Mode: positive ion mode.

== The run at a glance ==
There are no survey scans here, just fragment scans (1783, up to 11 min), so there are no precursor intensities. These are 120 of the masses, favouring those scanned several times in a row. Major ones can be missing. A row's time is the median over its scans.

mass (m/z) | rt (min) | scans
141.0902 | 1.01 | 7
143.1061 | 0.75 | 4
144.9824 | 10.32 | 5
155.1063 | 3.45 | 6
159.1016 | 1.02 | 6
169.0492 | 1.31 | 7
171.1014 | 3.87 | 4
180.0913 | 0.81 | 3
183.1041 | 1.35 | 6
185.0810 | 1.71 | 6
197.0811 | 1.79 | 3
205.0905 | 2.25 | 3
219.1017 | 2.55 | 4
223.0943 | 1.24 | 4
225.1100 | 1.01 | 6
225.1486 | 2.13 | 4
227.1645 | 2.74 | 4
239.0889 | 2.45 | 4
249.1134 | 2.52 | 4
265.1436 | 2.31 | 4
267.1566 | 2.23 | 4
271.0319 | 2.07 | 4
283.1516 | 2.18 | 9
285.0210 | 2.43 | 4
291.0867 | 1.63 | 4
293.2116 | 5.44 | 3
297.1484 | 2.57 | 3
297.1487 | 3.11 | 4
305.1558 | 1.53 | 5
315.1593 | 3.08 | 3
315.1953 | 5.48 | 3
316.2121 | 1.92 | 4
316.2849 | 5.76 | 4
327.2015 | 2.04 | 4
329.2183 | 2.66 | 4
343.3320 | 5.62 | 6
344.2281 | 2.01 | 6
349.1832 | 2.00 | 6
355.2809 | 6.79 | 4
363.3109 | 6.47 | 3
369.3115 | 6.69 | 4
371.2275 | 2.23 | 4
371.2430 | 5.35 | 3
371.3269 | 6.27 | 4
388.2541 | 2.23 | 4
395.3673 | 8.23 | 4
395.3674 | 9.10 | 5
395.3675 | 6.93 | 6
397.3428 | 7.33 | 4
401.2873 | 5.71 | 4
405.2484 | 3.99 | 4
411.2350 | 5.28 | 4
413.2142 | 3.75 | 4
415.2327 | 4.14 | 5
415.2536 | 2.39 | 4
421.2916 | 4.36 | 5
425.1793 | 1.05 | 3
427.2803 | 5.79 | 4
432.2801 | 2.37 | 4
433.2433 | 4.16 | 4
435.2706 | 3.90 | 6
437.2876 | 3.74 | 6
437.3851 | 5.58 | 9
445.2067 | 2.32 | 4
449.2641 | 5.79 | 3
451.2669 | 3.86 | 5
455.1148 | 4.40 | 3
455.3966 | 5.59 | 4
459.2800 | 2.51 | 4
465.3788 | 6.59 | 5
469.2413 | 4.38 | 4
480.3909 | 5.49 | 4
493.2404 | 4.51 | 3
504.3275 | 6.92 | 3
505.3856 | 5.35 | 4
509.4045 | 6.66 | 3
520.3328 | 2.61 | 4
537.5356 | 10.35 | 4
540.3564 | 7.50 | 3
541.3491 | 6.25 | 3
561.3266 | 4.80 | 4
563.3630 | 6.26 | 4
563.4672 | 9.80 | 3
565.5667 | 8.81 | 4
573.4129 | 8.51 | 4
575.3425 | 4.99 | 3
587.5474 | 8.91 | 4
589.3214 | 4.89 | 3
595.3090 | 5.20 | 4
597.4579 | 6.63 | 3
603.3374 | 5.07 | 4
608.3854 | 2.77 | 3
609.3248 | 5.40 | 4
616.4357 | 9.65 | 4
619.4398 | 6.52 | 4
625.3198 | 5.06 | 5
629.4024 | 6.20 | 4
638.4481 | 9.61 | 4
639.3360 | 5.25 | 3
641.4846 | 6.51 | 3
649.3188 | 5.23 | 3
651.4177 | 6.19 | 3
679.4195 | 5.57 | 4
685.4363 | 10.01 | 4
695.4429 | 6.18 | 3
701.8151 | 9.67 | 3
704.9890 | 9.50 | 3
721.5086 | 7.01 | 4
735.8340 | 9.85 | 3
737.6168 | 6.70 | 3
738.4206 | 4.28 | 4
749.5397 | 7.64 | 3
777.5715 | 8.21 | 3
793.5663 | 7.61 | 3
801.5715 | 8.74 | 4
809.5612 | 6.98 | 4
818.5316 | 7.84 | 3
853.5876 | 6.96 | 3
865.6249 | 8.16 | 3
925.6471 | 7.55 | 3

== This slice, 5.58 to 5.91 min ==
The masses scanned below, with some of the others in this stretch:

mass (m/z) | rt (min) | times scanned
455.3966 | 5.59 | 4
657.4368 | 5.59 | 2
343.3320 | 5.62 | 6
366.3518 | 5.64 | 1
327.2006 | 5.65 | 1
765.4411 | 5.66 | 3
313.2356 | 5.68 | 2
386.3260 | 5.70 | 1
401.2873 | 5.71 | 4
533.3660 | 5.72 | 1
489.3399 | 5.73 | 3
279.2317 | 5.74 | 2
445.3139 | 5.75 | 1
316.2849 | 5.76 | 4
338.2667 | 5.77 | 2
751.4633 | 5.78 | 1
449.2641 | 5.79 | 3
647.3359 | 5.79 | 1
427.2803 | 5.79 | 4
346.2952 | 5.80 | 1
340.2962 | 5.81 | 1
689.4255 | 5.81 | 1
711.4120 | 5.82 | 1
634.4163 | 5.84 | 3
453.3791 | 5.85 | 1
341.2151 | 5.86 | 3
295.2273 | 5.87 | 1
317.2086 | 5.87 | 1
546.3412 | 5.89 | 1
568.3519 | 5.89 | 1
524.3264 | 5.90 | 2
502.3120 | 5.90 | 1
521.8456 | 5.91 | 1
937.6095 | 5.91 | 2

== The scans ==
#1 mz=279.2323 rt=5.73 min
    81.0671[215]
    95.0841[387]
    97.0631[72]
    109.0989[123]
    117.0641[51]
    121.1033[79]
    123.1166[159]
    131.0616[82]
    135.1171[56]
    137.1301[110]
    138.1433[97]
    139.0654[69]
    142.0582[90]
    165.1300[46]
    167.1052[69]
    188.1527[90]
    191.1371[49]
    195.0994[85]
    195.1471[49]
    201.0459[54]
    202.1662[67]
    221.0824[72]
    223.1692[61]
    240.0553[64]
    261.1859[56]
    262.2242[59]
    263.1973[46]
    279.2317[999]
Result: Composition C18H31O2+; not identified further.

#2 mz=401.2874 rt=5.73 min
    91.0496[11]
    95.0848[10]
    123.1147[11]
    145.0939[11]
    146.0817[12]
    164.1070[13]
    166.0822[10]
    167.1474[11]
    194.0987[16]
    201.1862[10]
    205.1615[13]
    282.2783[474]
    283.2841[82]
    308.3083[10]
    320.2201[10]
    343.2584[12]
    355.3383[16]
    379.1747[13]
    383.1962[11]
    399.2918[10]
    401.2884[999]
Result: Composition C20H42NaO6+; not identified further. Another ion of the same compound would help confirm this.

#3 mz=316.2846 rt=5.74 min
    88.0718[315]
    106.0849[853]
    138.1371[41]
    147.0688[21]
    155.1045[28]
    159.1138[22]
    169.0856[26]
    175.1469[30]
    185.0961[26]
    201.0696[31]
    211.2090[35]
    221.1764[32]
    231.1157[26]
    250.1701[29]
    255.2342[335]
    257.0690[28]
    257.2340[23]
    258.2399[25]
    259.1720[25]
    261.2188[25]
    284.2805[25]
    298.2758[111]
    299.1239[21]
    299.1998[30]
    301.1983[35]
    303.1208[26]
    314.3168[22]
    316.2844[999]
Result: Composition C18H38NO3+; not identified further. A better scan would help confirm this.

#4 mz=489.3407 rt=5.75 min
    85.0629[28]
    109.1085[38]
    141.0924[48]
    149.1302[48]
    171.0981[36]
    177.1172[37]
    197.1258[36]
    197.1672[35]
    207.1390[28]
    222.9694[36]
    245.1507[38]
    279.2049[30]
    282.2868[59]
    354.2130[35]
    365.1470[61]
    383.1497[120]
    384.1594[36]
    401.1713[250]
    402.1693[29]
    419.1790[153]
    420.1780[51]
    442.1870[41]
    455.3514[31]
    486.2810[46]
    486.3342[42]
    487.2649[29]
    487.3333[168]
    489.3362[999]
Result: Mass differences fit H2S to 455.3514.

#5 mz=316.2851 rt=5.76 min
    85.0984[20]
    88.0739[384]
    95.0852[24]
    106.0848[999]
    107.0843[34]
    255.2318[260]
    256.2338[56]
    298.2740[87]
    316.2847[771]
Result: Composition C18H38NO3+; not identified further. A better scan would help confirm this.

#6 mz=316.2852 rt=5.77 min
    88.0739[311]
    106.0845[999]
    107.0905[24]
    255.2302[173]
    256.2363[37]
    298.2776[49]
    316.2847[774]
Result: Composition C18H38NO3+; not identified further. A better scan would help confirm this. Much of the strong signal is not assigned to this ion.

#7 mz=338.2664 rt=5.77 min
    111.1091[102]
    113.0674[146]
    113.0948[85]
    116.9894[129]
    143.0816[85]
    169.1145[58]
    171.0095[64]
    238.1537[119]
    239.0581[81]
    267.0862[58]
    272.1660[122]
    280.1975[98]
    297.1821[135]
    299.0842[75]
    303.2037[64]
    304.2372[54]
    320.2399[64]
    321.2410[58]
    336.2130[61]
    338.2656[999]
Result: Composition C18H37NNaO3+; not identified further. Another ion of the same compound would help confirm this.

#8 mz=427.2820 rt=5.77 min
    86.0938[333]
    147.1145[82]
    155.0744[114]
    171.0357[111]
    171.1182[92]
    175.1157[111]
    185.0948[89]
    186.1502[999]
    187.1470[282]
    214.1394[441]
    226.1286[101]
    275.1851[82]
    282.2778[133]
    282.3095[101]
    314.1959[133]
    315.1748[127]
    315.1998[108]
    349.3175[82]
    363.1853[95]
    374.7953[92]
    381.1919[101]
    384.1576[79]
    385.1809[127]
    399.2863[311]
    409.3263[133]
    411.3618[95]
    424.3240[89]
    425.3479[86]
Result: Best ion formula, uncertain: C22H39N2O6+. A better scan would help confirm this.

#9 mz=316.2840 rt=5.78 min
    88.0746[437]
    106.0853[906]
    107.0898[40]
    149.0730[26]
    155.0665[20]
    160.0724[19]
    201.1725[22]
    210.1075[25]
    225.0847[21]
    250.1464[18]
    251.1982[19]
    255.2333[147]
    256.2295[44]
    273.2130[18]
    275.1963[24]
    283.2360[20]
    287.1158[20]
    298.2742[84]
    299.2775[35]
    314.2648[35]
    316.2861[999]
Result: Ion C18H38NO3+, likely [M+H]+ of C18H37NO3; structure open. A better scan would help confirm this.
Fragment ions:
  316.2861: precursor
  298.2742: C18H36NO2+ (loss of H2O)
  106.0853: C4H12NO2+
Ranked candidates for C18H37NO3 [M+H]+:
  N,N-bis(2-hydroxyethyl)tetradecanamide, CCCCCCCCCCCCCC(=O)N(CCO)CCO 0.38
  other 0.62

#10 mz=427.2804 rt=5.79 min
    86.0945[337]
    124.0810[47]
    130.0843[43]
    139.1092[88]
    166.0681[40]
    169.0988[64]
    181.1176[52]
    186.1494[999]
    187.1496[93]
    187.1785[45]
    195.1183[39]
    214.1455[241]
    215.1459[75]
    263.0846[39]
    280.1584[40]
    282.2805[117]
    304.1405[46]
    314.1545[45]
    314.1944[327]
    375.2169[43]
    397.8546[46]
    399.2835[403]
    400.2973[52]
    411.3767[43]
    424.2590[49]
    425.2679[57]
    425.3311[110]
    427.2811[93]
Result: Ion C22H39N2O6+, likely [M+H]+ of C22H38N2O6; structure open. Likely class: Peptidomimetics.
Fragment ions:
  427.2811: precursor
  399.2835: C21H39N2O5+ (loss of CO)
  214.1455: C14H18N2+•
  186.1494: C10H20NO2+
  181.1176: C6H17N2O4+
Ranked candidates for C22H38N2O6 [M+H]+:
  CC(C)C1OC(=O)C(C(C)C)N(C)C(=O)C(C(C)C)OC(=O)C(C(C)C)N(C)C1=O 0.21
  Angolide, CCC(C)C1N=C(O)C(C(C)C)OC(=O)C(C(C)CC)N=C(O)C(C(C)C)OC1=O 0.14
  CC(C)CC1NC(=O)C(C(C)C)OC(=O)C(C(C)C)OC(=O)C(CC(C)C)NC1=O (in silico) 0.03
  other 0.62

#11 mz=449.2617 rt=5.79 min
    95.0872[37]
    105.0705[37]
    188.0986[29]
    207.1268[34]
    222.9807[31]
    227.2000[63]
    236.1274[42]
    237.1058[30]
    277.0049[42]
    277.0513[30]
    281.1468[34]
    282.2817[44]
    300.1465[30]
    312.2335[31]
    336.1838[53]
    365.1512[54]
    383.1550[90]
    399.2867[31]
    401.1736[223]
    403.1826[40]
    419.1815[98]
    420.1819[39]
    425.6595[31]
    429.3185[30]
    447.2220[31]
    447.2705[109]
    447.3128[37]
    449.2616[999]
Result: Best ion formula, uncertain: C22H38N2NaO6+. Another ion of the same compound would help confirm this.

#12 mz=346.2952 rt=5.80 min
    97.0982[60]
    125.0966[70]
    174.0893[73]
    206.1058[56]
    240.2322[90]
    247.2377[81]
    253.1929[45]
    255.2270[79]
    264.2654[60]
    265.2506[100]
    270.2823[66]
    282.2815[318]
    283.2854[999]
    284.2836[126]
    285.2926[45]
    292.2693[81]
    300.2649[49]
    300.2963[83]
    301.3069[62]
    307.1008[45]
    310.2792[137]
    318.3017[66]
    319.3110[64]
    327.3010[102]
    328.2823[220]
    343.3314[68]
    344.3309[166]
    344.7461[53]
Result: Composition C19H40NO4+; not identified further.

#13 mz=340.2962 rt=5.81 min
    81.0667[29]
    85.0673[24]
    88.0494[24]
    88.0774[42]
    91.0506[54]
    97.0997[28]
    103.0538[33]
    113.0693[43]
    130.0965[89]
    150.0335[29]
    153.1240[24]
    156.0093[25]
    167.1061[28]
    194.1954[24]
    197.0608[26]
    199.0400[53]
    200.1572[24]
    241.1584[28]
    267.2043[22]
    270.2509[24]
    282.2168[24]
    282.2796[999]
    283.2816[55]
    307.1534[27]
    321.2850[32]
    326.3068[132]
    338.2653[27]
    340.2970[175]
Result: Best ion formula, uncertain: C19H38N3O2+. A better scan would help confirm this.
Fragment ions:
  340.2970: precursor
  282.2796: C18H36NO+ (loss of CH2N2O)
  130.0965: C5H12N3O+
  91.0506: C2H7N2O2+

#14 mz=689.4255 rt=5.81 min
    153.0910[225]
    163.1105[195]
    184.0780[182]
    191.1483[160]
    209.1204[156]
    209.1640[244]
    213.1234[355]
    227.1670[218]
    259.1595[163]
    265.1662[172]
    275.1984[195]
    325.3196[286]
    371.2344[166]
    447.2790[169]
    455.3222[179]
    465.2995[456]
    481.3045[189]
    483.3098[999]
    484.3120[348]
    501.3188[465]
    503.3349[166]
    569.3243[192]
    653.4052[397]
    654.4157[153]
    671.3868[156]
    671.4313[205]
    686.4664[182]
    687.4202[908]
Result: Best ion formula, uncertain: C39H61O10+. A better scan would help confirm this.

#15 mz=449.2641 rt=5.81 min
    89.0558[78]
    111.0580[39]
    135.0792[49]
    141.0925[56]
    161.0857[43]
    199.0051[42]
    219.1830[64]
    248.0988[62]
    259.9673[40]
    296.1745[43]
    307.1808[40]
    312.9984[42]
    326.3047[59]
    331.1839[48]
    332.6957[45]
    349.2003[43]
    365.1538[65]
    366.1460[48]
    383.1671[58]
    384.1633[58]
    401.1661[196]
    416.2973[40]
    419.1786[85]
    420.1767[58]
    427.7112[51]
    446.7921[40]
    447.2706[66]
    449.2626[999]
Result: Best ion formula, uncertain: C22H38N2NaO6+. Another ion of the same compound would help confirm this.

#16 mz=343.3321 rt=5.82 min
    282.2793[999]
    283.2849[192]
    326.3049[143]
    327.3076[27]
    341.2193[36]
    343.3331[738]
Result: Composition C20H43N2O2+; not identified further. A better scan would help confirm this.
Fragment ions:
  343.3331: precursor
  326.3049: C20H40NO2+ (loss of NH3)
  282.2793: C18H36NO+ (loss of C2H7NO)

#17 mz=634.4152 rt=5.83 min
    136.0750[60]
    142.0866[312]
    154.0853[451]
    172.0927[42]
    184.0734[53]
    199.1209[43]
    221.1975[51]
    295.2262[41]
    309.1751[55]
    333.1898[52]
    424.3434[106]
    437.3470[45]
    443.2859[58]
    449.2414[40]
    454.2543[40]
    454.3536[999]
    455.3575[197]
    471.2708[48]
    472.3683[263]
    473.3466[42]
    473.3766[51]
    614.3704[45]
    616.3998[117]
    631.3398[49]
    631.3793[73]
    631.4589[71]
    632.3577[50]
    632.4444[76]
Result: Mass differences fit C6H12O6 to 454.3536. Low-mass fragments fit 142.0866 C7H12NO2+.

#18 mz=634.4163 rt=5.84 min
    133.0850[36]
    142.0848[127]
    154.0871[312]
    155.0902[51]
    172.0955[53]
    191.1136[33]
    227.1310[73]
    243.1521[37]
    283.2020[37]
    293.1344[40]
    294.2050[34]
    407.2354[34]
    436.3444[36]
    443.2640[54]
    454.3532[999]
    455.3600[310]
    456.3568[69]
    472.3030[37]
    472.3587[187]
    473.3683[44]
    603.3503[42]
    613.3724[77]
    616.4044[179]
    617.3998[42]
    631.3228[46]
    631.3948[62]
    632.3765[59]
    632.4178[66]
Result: Mass differences fit H2O to 616.4044, C6H12O6 to 454.3532.

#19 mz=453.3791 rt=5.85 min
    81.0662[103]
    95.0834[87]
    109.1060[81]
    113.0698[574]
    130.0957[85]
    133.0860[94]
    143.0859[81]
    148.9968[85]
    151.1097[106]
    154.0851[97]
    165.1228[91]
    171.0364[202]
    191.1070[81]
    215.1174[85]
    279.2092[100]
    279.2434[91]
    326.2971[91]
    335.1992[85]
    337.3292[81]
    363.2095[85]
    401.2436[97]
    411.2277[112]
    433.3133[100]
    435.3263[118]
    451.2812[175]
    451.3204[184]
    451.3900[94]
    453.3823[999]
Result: Low-mass fragments fit 165.1228 C6H17N2O3+, 143.0859 C11H11+, 133.0860 C6H13O3+. Possible markers: 133.0860 (polyethylene glycol unit).

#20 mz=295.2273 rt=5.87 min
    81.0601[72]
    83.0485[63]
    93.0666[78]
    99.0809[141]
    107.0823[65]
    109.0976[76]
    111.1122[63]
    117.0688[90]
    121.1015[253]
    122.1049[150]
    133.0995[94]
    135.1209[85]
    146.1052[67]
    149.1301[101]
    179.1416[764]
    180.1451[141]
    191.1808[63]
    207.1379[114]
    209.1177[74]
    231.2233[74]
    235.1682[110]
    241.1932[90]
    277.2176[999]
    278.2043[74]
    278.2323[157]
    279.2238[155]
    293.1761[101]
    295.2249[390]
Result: Composition C18H31O3+; not identified further.

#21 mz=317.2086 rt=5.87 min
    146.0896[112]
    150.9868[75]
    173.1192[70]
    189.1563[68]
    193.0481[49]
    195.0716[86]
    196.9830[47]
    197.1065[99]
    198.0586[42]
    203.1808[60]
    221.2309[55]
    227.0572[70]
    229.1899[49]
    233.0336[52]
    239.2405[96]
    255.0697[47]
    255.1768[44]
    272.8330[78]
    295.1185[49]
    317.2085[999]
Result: Best ion formula, uncertain: C18H30NaO3+. A better scan would help confirm this.

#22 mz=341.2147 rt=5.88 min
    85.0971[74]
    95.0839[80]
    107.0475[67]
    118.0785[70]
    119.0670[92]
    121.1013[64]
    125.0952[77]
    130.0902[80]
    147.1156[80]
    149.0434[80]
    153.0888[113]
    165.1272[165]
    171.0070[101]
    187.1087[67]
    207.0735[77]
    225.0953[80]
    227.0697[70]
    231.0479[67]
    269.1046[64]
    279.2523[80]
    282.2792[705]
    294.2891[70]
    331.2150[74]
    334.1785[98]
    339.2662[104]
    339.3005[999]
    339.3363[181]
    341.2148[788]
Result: Low-mass fragments fit 165.1272 C11H17O+, 121.1013 C9H13+.

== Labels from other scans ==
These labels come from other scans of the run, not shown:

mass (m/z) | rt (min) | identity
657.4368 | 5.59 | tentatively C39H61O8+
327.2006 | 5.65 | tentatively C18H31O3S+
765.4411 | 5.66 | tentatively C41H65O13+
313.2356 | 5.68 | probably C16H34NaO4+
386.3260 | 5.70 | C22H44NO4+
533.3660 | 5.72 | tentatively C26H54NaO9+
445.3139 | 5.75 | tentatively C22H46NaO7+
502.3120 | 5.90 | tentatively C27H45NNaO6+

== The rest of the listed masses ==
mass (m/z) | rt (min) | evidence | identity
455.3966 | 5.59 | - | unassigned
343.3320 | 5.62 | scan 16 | probably C20H43N2O2+
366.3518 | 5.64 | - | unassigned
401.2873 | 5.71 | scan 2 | probably C20H42NaO6+
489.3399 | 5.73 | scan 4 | unassigned
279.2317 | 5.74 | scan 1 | probably C18H31O2+
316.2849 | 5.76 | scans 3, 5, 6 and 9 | probably C18H37NO3 [M+H]+
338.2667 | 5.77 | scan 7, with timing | probably [M+Na]+ of the molecule that gives 316.2849 (C18H37NO3)
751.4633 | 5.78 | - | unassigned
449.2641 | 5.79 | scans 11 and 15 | tentatively C22H38N2NaO6+
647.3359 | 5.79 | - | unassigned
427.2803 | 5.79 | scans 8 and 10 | probably C22H38N2O6 [M+H]+
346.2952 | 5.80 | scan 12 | probably C19H40NO4+
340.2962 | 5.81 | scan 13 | tentatively C19H38N3O2+
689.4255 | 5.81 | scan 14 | tentatively C39H61O10+
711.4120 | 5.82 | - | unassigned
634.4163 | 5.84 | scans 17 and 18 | unassigned
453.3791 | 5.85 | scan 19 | unassigned
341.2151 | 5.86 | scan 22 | unassigned
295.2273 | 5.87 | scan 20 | probably C18H31O3+
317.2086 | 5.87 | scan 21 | tentatively C18H30NaO3+
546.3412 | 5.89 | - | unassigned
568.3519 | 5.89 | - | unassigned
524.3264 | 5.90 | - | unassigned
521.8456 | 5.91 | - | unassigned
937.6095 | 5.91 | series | likely a PEG-type polymer or detergent, one of a series with steps of C2H4O

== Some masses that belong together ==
- At 5.76 min, 2 masses probably come from one molecule, C18H37NO3: 316.2849 [M+H]+ and 338.2667 [M+Na]+.